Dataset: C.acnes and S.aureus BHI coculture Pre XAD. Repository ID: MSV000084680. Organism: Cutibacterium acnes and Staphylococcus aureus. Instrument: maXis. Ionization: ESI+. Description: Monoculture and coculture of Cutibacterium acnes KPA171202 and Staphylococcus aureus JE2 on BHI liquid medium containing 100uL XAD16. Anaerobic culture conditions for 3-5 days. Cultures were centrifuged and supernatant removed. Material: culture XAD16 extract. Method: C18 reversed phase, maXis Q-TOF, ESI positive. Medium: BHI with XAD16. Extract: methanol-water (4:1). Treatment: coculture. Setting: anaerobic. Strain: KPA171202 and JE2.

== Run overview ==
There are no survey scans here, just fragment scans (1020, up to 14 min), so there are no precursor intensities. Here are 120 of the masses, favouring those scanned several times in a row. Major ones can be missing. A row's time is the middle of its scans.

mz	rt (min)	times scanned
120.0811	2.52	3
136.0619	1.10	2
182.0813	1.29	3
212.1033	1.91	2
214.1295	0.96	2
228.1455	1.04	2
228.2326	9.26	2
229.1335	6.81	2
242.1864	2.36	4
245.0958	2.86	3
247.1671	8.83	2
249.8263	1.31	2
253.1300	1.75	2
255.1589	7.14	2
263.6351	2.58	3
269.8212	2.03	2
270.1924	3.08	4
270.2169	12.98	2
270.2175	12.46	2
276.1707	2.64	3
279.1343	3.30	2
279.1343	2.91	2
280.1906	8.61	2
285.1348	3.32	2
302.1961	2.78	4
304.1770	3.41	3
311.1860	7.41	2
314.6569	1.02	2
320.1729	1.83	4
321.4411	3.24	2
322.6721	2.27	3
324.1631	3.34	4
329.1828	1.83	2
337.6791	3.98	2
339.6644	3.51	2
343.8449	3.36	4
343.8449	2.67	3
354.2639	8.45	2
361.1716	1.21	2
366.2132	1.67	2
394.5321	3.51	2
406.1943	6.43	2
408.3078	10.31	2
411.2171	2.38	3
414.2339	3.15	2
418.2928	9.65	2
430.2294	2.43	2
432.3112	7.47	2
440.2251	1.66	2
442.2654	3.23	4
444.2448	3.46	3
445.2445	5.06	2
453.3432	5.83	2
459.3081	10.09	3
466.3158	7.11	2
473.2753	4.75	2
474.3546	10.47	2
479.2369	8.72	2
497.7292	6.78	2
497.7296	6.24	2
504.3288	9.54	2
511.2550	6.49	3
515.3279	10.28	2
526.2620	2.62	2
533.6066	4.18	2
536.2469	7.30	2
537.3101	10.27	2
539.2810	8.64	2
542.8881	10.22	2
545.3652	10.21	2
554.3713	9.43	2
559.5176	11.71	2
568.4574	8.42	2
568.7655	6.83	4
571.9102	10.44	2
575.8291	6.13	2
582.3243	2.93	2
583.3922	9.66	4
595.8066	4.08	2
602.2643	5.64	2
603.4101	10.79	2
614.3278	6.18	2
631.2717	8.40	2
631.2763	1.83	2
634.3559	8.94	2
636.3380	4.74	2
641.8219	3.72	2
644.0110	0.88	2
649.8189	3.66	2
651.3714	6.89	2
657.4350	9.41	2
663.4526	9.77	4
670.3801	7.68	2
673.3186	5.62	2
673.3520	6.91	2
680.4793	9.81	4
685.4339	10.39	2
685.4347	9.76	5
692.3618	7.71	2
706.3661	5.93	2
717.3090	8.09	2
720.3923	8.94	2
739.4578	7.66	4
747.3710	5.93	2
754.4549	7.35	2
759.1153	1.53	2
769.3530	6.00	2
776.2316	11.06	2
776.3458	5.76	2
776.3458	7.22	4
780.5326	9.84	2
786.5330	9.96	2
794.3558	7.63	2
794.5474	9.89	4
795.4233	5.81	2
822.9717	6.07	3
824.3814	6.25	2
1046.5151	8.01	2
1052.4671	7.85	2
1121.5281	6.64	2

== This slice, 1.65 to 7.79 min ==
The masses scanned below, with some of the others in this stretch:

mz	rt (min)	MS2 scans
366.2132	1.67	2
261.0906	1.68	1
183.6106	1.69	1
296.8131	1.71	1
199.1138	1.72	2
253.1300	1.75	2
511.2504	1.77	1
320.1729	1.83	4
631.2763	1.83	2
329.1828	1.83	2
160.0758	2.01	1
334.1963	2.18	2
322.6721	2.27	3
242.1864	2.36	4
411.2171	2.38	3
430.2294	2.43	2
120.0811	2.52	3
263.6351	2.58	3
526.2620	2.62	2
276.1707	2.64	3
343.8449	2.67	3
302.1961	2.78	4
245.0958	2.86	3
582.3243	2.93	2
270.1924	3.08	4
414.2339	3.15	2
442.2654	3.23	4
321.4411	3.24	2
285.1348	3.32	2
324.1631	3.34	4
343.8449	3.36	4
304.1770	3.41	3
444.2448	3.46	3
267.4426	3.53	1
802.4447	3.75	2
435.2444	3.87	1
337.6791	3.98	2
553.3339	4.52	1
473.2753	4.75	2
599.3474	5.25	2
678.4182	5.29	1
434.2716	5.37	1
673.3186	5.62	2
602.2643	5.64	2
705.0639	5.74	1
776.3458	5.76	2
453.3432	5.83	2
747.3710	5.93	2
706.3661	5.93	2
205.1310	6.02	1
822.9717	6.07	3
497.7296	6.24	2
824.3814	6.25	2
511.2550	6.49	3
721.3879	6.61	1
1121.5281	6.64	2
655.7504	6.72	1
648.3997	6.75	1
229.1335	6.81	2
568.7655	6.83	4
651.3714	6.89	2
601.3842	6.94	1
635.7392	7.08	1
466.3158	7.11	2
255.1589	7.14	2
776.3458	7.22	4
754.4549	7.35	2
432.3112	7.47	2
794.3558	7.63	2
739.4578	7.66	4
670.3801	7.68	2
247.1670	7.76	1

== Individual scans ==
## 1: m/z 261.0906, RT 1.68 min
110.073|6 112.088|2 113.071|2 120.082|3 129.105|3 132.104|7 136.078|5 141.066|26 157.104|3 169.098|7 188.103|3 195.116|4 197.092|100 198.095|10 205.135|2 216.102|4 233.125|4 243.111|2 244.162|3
Ion C10H17N2O4S+, likely [M+H]+ of C10H16N2O4S; structure open.
Fragment ions: 136.078 C5H14NOS+ (C5H3NO3 lost); 141.066 C6H9N2O2+ (C4H8O2S lost); 169.098 C8H13N2O2+ (C2H4O2S lost); 197.092 C9H13N2O3+ (CH4OS lost)

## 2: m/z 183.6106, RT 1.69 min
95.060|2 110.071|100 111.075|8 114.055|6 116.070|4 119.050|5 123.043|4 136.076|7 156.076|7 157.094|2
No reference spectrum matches. No formula scored well.

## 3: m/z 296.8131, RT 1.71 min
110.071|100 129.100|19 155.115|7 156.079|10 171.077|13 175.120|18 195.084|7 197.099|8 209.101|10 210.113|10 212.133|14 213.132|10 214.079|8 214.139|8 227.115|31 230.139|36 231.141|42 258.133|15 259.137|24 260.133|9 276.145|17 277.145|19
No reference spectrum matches. No formula scored well.

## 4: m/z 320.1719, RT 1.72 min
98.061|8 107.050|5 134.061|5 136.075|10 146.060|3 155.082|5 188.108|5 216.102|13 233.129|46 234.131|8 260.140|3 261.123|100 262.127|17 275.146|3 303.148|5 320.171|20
Tentatively N=C(N)NCCCC1NC(=O)C(Cc2ccc(O)cc2)NC1=O or a related isomer (C15H21N5O3, [M+H]+).
Fragment ions: 98.061 C5H8NO+; 107.050 C7H7O+; 134.061 C8H8NO+ (C7H14N4O2 lost); 136.075 C8H10NO+ (C7H12N4O2 lost); 155.082 C7H11N2O2+ (C8H11N3O lost); 188.108 C12H14NO+ (C3H8N4O2 lost); 216.102 C13H14NO2+ (C2H8N4O lost); 233.129 C13H17N2O2+ (C2H5N3O lost); 261.123 C14H17N2O3+ (CH5N3 lost); 320.171 C15H22N5O3+ precursor

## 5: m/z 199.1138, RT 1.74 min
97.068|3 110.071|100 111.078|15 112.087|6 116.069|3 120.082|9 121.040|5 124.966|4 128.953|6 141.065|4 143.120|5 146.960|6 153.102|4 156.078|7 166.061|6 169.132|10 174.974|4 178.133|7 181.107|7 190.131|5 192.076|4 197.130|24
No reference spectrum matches. No formula scored well.

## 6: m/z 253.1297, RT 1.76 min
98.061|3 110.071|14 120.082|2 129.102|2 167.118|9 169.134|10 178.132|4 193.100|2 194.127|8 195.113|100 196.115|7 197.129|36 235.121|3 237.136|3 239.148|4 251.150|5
Tentatively Pro-His, O=C(O)C(Cc1cnc[nH]1)NC(=O)C1CCCN1 or a related isomer (C11H16N4O3, [M+H]+).
Chance of each structure for C11H16N4O3 [M+H]+: Pro-His, O=C(O)C(Cc1cnc[nH]1)NC(=O)C1CCCN1 (0.39); Histidylproline, NC(Cc1c[nH]cn1)C(=O)N1CCCC1C(=O)O (0.06); other (0.55)
Fragment ions: 110.071 C5H8N3+ (C6H9NO3 lost); 167.118 C9H15N2O+ (C2H2N2O2 lost); 169.134 C9H17N2O+ (C2N2O2 lost); 195.113 C10H15N2O2+ (CH2N2O lost); 197.129 C10H17N2O2+ (CN2O lost)

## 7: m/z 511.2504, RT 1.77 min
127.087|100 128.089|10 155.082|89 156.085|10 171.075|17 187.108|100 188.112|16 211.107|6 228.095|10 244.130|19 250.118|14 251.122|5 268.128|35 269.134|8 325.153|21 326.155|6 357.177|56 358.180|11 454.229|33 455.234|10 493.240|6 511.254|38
Tentatively CC(NC(=O)C1CCCN1C(=O)CNC(=O)C1CC(O)CN1C(=O)C1CCCN1C(=O)CN)C(=O)O or a related isomer (C22H34N6O8, [M+H]+).
Fragment ions: 127.087 C6H11N2O+; 155.082 C7H11N2O2+; 171.075 C5H9N5O2+•; 187.108 C8H15N2O3+; 211.107 C10H15N2O3+; 244.130 C10H18N3O4+; 250.118 C12H16N3O3+; 325.153 C16H23NO6+•; 357.177 C15H25N4O6+ (C7H10N2O2 lost); 454.229 C20H32N5O7+ (C2H3NO lost); 493.240 C22H33N6O7+ (H2O lost); 511.254 C22H35N6O8+ precursor

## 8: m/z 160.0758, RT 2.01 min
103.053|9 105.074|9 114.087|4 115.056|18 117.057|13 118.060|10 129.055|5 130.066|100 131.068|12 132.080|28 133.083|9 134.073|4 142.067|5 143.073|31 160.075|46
[M+H]+ of C10H9NO; best candidate, uncertain: quinolin-4-ylmethanol, OCc1ccnc2ccccc12. This scan alone may not settle the call.
Chance of each structure for C10H9NO [M+H]+: quinolin-4-ylmethanol, OCc1ccnc2ccccc12 (0.55); other (0.45)
Fragment ions: 117.057 C8H7N+•; 130.066 C9H8N+ (CH2O lost); 143.073 C10H9N+•; 160.075 C10H10NO+ precursor

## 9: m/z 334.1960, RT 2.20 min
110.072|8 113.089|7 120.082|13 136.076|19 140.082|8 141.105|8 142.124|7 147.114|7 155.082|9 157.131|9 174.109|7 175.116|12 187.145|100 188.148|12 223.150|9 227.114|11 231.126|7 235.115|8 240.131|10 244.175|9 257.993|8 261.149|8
Ion C14H28N3O6+, likely [M+H]+ of C14H27N3O6; structure open. This scan alone may not settle the call.
Chance of each structure for C14H27N3O6 [M+H]+: Leu-Thr-Thr, CC(C)CC(N)C(=O)NC(C(=O)NC(C(=O)O)C(C)O)C(C)O (0.09); Ile-Thr-Thr, CCC(C)C(N)C(=O)NC(C(=O)NC(C(=O)O)C(C)O)C(C)O (0.03); Thr-Ile-Thr, CCC(C)C(NC(=O)C(N)C(C)O)C(=O)NC(C(=O)O)C(C)O (0.03); other (0.85)
Fragment ions: 110.072 C5H8N3+; 136.076 C8H10NO+; 140.082 C6H10N3O+ (C8H18O5 lost); 142.124 C8H16NO+ (C6H12N2O5 lost); 155.082 C7H11N2O2+ (C7H17NO4 lost); 187.145 C9H19N2O2+ (C5H9NO4 lost)

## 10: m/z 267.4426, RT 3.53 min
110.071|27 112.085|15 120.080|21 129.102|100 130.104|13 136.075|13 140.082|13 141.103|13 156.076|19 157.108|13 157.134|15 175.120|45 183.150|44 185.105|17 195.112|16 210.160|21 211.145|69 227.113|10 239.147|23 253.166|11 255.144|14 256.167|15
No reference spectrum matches. No formula scored well.

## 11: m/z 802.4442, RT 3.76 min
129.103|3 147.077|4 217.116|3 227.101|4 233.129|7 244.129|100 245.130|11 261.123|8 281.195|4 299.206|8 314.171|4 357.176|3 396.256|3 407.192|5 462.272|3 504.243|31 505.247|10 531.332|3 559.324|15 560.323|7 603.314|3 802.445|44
Tentatively CC(NC(=O)C(N)CCCCN)C(=O)NC(C(=O)N1CCCC1C(=O)NC(Cc1ccc(O)cc1)C(=O)N1CCCC1C(=O)NC(CCC(N)=O)C(=O)O)C(C)C or a related isomer (C38H59N9O10, [M+H]+). Likely class: Carboxylic acids and derivatives.
Fragment ions: 233.129 C13H17N2O2+; 244.129 C10H18N3O4+; 261.123 C14H17N2O3+; 504.243 C19H34N7O9+; 802.445 C38H60N9O10+ precursor

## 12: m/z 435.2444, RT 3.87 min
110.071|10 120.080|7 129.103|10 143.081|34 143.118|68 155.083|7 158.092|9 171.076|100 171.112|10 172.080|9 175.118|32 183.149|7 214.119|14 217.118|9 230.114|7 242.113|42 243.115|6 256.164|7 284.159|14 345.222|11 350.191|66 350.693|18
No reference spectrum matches. No formula scored well. By mass alone: 171.076 C7H11N2O3+, 158.092 C6H12N3O2+, 143.081 C6H11N2O2+, 129.103 C6H13N2O+, 120.080 C8H10N+, 110.071 C5H8N3+.

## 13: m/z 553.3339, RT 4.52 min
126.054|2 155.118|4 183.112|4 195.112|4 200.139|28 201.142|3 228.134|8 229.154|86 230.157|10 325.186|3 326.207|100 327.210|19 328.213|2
Tentatively CCC(C)C(NC(=O)C(N)CC(N)=O)C(=O)N1CCCC1C(=O)N1CCCC1C(=O)NC(CC(C)C)C(=O)O or a related isomer (C26H44N6O7, [M+H]+). Likely class: Polypeptides.
Fragment ions: 195.112 C10H15N2O2+; 200.139 C9H18N3O2+; 228.134 C10H18N3O3+; 229.154 C11H21N2O3+; 326.207 C16H28N3O4+

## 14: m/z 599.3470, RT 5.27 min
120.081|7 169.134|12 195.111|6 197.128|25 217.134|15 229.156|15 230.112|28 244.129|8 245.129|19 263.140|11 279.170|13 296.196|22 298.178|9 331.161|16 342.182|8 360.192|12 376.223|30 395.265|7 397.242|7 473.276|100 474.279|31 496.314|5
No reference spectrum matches. No formula scored well. By mass alone: 169.134 C9H17N2O+, 120.081 C8H10N+.

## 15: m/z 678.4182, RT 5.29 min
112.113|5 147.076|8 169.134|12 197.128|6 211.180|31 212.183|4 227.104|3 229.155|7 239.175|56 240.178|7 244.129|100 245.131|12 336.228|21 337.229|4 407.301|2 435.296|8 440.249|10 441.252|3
Tentative composition C33H56N7O8+.
Fragment ions: 112.113 C7H14N+; 147.076 C5H11N2O3+; 169.134 C9H17N2O+; 197.128 C10H17N2O2+; 211.180 C12H23N2O+; 229.155 C11H21N2O3+; 239.175 C13H23N2O2+; 244.129 C10H18N3O4+; 336.228 C18H30N3O3+; 440.249 C20H34N5O6+

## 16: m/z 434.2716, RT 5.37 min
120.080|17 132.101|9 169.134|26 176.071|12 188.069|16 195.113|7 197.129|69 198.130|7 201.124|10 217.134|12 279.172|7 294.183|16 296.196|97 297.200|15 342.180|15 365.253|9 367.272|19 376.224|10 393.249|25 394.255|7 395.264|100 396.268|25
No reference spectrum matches. No formula scored well. By mass alone: 169.134 C9H17N2O+, 120.080 C8H10N+. Possible markers: 120.080 (phenylalanine immonium).

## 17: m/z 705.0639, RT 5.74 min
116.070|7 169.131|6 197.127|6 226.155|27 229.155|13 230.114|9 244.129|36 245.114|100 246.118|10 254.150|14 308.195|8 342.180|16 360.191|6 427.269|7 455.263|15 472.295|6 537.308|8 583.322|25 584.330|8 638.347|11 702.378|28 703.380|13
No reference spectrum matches. No formula scored well. By mass alone: 116.070 C5H10NO2+.

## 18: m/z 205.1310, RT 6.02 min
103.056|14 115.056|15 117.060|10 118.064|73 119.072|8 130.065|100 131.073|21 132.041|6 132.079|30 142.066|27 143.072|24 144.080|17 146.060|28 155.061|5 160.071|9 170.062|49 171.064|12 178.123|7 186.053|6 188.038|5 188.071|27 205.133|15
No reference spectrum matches. No formula scored well.

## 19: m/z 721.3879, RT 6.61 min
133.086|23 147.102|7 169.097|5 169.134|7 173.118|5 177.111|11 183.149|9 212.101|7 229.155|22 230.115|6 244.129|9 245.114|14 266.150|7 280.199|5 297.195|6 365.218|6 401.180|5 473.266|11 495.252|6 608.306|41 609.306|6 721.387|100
Ion C36H54N6NaO8+, likely [M+Na]+ of C36H54N6O8; structure open. Another ion of the same compound would help confirm this.
Fragment ions: 147.102 C7H15O3+; 169.097 C8H13N2O2+; 169.134 C9H17N2O+; 173.118 C9H17O3+; 183.149 C10H19N2O+; 212.101 C7H15N3NaO3+; 229.155 C11H21N2O3+; 244.129 C10H18N3O4+; 266.150 C13H20N3O3+; 721.387 C36H54N6NaO8+ precursor

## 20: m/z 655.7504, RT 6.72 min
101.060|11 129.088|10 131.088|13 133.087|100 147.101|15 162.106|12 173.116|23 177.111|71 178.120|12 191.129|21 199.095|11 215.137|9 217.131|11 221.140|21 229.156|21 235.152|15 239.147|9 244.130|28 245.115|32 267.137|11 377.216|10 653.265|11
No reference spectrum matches. No formula scored well. By mass alone: 133.087 C6H13O3+, 101.060 C5H9O2+. Possible markers: 133.087 (polyethylene glycol unit).

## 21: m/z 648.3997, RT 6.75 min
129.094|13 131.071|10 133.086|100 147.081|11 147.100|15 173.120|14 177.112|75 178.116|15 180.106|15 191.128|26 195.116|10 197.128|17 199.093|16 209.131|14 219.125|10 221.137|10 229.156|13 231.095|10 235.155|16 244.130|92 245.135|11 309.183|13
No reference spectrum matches. No formula scored well. By mass alone: 133.086 C6H13O3+, 131.071 C6H11O3+. Possible markers: 133.086 (polyethylene glycol unit).

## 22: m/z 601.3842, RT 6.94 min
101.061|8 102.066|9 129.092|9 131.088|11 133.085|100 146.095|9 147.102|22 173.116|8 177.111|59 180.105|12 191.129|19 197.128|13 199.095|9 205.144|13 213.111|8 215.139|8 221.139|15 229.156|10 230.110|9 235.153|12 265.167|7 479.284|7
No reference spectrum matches. No formula scored well. By mass alone: 147.102 C7H15O3+, 129.092 C7H13O2+.

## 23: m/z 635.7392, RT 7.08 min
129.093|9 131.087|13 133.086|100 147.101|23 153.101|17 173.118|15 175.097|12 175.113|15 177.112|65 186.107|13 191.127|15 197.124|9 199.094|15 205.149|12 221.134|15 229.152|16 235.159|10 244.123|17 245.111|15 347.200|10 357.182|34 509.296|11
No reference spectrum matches. No formula scored well. By mass alone: 173.118 C9H17O3+.

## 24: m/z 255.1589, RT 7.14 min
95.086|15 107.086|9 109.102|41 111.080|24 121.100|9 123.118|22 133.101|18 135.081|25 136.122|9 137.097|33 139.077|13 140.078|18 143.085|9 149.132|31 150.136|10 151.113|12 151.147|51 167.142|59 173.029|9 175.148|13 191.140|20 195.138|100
Ion C14H23O4+, likely [M+H]+ of C14H22O4; structure open.
Fragment ions: 95.086 C7H11+ (C7H12O4 lost); 107.086 C8H11+ (C6H12O4 lost); 109.102 C8H13+ (C6H10O4 lost); 111.080 C7H11O+ (C7H12O3 lost); 123.118 C9H15+ (C5H8O4 lost); 133.101 C10H13+ (C4H10O4 lost); 135.081 C9H11O+ (C5H12O3 lost); 137.097 C9H13O+ (C5H10O3 lost); 143.085 C11H11+; 149.132 C11H17+ (C3H6O4 lost); 151.113 C10H15O+ (C4H8O3 lost); 175.148 C13H19+ (CH4O4 lost); 195.138 C12H19O2+ (C2H4O2 lost)

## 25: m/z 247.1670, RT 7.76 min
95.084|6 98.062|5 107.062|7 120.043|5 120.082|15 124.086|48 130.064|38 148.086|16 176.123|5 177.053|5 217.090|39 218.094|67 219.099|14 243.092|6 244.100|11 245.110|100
Tentative composition C12H19N6+. The call may need more than this one scan. Some main peaks are unassigned, so the spectrum may be mixed.

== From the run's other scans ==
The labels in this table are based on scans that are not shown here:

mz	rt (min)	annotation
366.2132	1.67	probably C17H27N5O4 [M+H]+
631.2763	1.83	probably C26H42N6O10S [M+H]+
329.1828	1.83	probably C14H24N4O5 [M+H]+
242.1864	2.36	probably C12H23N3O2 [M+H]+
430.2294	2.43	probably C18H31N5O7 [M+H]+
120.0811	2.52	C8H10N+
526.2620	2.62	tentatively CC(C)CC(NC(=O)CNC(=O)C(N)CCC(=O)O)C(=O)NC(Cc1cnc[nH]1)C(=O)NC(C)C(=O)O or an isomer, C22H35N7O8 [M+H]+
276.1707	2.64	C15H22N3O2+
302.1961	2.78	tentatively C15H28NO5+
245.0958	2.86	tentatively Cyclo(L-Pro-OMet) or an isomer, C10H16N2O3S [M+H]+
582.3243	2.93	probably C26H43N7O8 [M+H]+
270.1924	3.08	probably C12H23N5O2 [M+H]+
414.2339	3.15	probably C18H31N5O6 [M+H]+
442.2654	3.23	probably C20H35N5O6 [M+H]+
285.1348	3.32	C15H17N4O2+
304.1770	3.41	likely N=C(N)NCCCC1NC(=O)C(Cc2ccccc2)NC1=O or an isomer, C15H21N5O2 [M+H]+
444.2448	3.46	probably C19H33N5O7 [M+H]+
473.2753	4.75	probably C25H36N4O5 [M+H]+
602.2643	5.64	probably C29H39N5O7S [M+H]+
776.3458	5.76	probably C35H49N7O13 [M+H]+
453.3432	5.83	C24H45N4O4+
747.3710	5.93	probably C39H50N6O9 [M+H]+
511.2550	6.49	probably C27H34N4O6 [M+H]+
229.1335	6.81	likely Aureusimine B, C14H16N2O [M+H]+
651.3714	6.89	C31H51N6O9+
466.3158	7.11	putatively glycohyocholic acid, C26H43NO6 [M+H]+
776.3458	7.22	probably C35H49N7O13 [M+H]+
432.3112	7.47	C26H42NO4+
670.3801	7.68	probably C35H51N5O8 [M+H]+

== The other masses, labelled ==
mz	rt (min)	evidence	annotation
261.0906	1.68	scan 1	probably C10H16N2O4S [M+H]+
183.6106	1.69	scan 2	unassigned
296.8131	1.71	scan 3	unassigned
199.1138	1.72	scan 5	unassigned
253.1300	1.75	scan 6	tentatively Pro-His or an isomer, C11H16N4O3 [M+H]+
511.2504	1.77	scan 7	tentatively CC(NC(=O)C1CCCN1C(=O)CNC(=O)C1CC(O)CN1C(=O)C1CCCN1C(=O)CN)C(=O)O or an isomer, C22H34N6O8 [M+H]+
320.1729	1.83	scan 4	tentatively N=C(N)NCCCC1NC(=O)C(Cc2ccc(O)cc2)NC1=O or an isomer, C15H21N5O3 [M+H]+
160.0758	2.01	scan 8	tentatively quinolin-4-ylmethanol, C10H9NO [M+H]+
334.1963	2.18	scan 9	probably C14H27N3O6 [M+H]+
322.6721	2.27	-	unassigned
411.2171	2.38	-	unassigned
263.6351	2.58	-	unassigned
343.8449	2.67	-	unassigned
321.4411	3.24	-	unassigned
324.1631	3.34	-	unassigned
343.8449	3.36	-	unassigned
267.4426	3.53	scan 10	unassigned
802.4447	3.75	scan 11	tentatively CC(NC(=O)C(N)CCCCN)C(=O)NC(C(=O)N1CCCC1C(=O)NC(Cc1ccc(O)cc1)C(=O)N1CCCC1C(=O)NC(CCC(N)=O)C(=O)O)C(C)C or an isomer, C38H59N9O10 [M+H]+
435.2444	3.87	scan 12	unassigned
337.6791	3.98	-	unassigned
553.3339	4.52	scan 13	tentatively CCC(C)C(NC(=O)C(N)CC(N)=O)C(=O)N1CCCC1C(=O)N1CCCC1C(=O)NC(CC(C)C)C(=O)O or an isomer, C26H44N6O7 [M+H]+
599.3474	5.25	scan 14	unassigned
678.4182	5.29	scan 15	tentatively C33H56N7O8+
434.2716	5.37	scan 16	unassigned
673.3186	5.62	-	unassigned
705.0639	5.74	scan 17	unassigned
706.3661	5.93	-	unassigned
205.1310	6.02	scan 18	unassigned
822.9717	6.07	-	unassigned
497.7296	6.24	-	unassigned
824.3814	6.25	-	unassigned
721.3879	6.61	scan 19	probably C36H54N6O8 [M+Na]+
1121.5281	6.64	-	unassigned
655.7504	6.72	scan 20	unassigned
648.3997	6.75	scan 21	unassigned
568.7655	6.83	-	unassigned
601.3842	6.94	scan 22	unassigned
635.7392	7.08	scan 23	unassigned
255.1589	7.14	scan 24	probably C14H22O4 [M+H]+
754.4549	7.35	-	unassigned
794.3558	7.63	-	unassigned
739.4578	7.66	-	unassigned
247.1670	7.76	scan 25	tentatively C12H19N6+ (the spectrum may be mixed)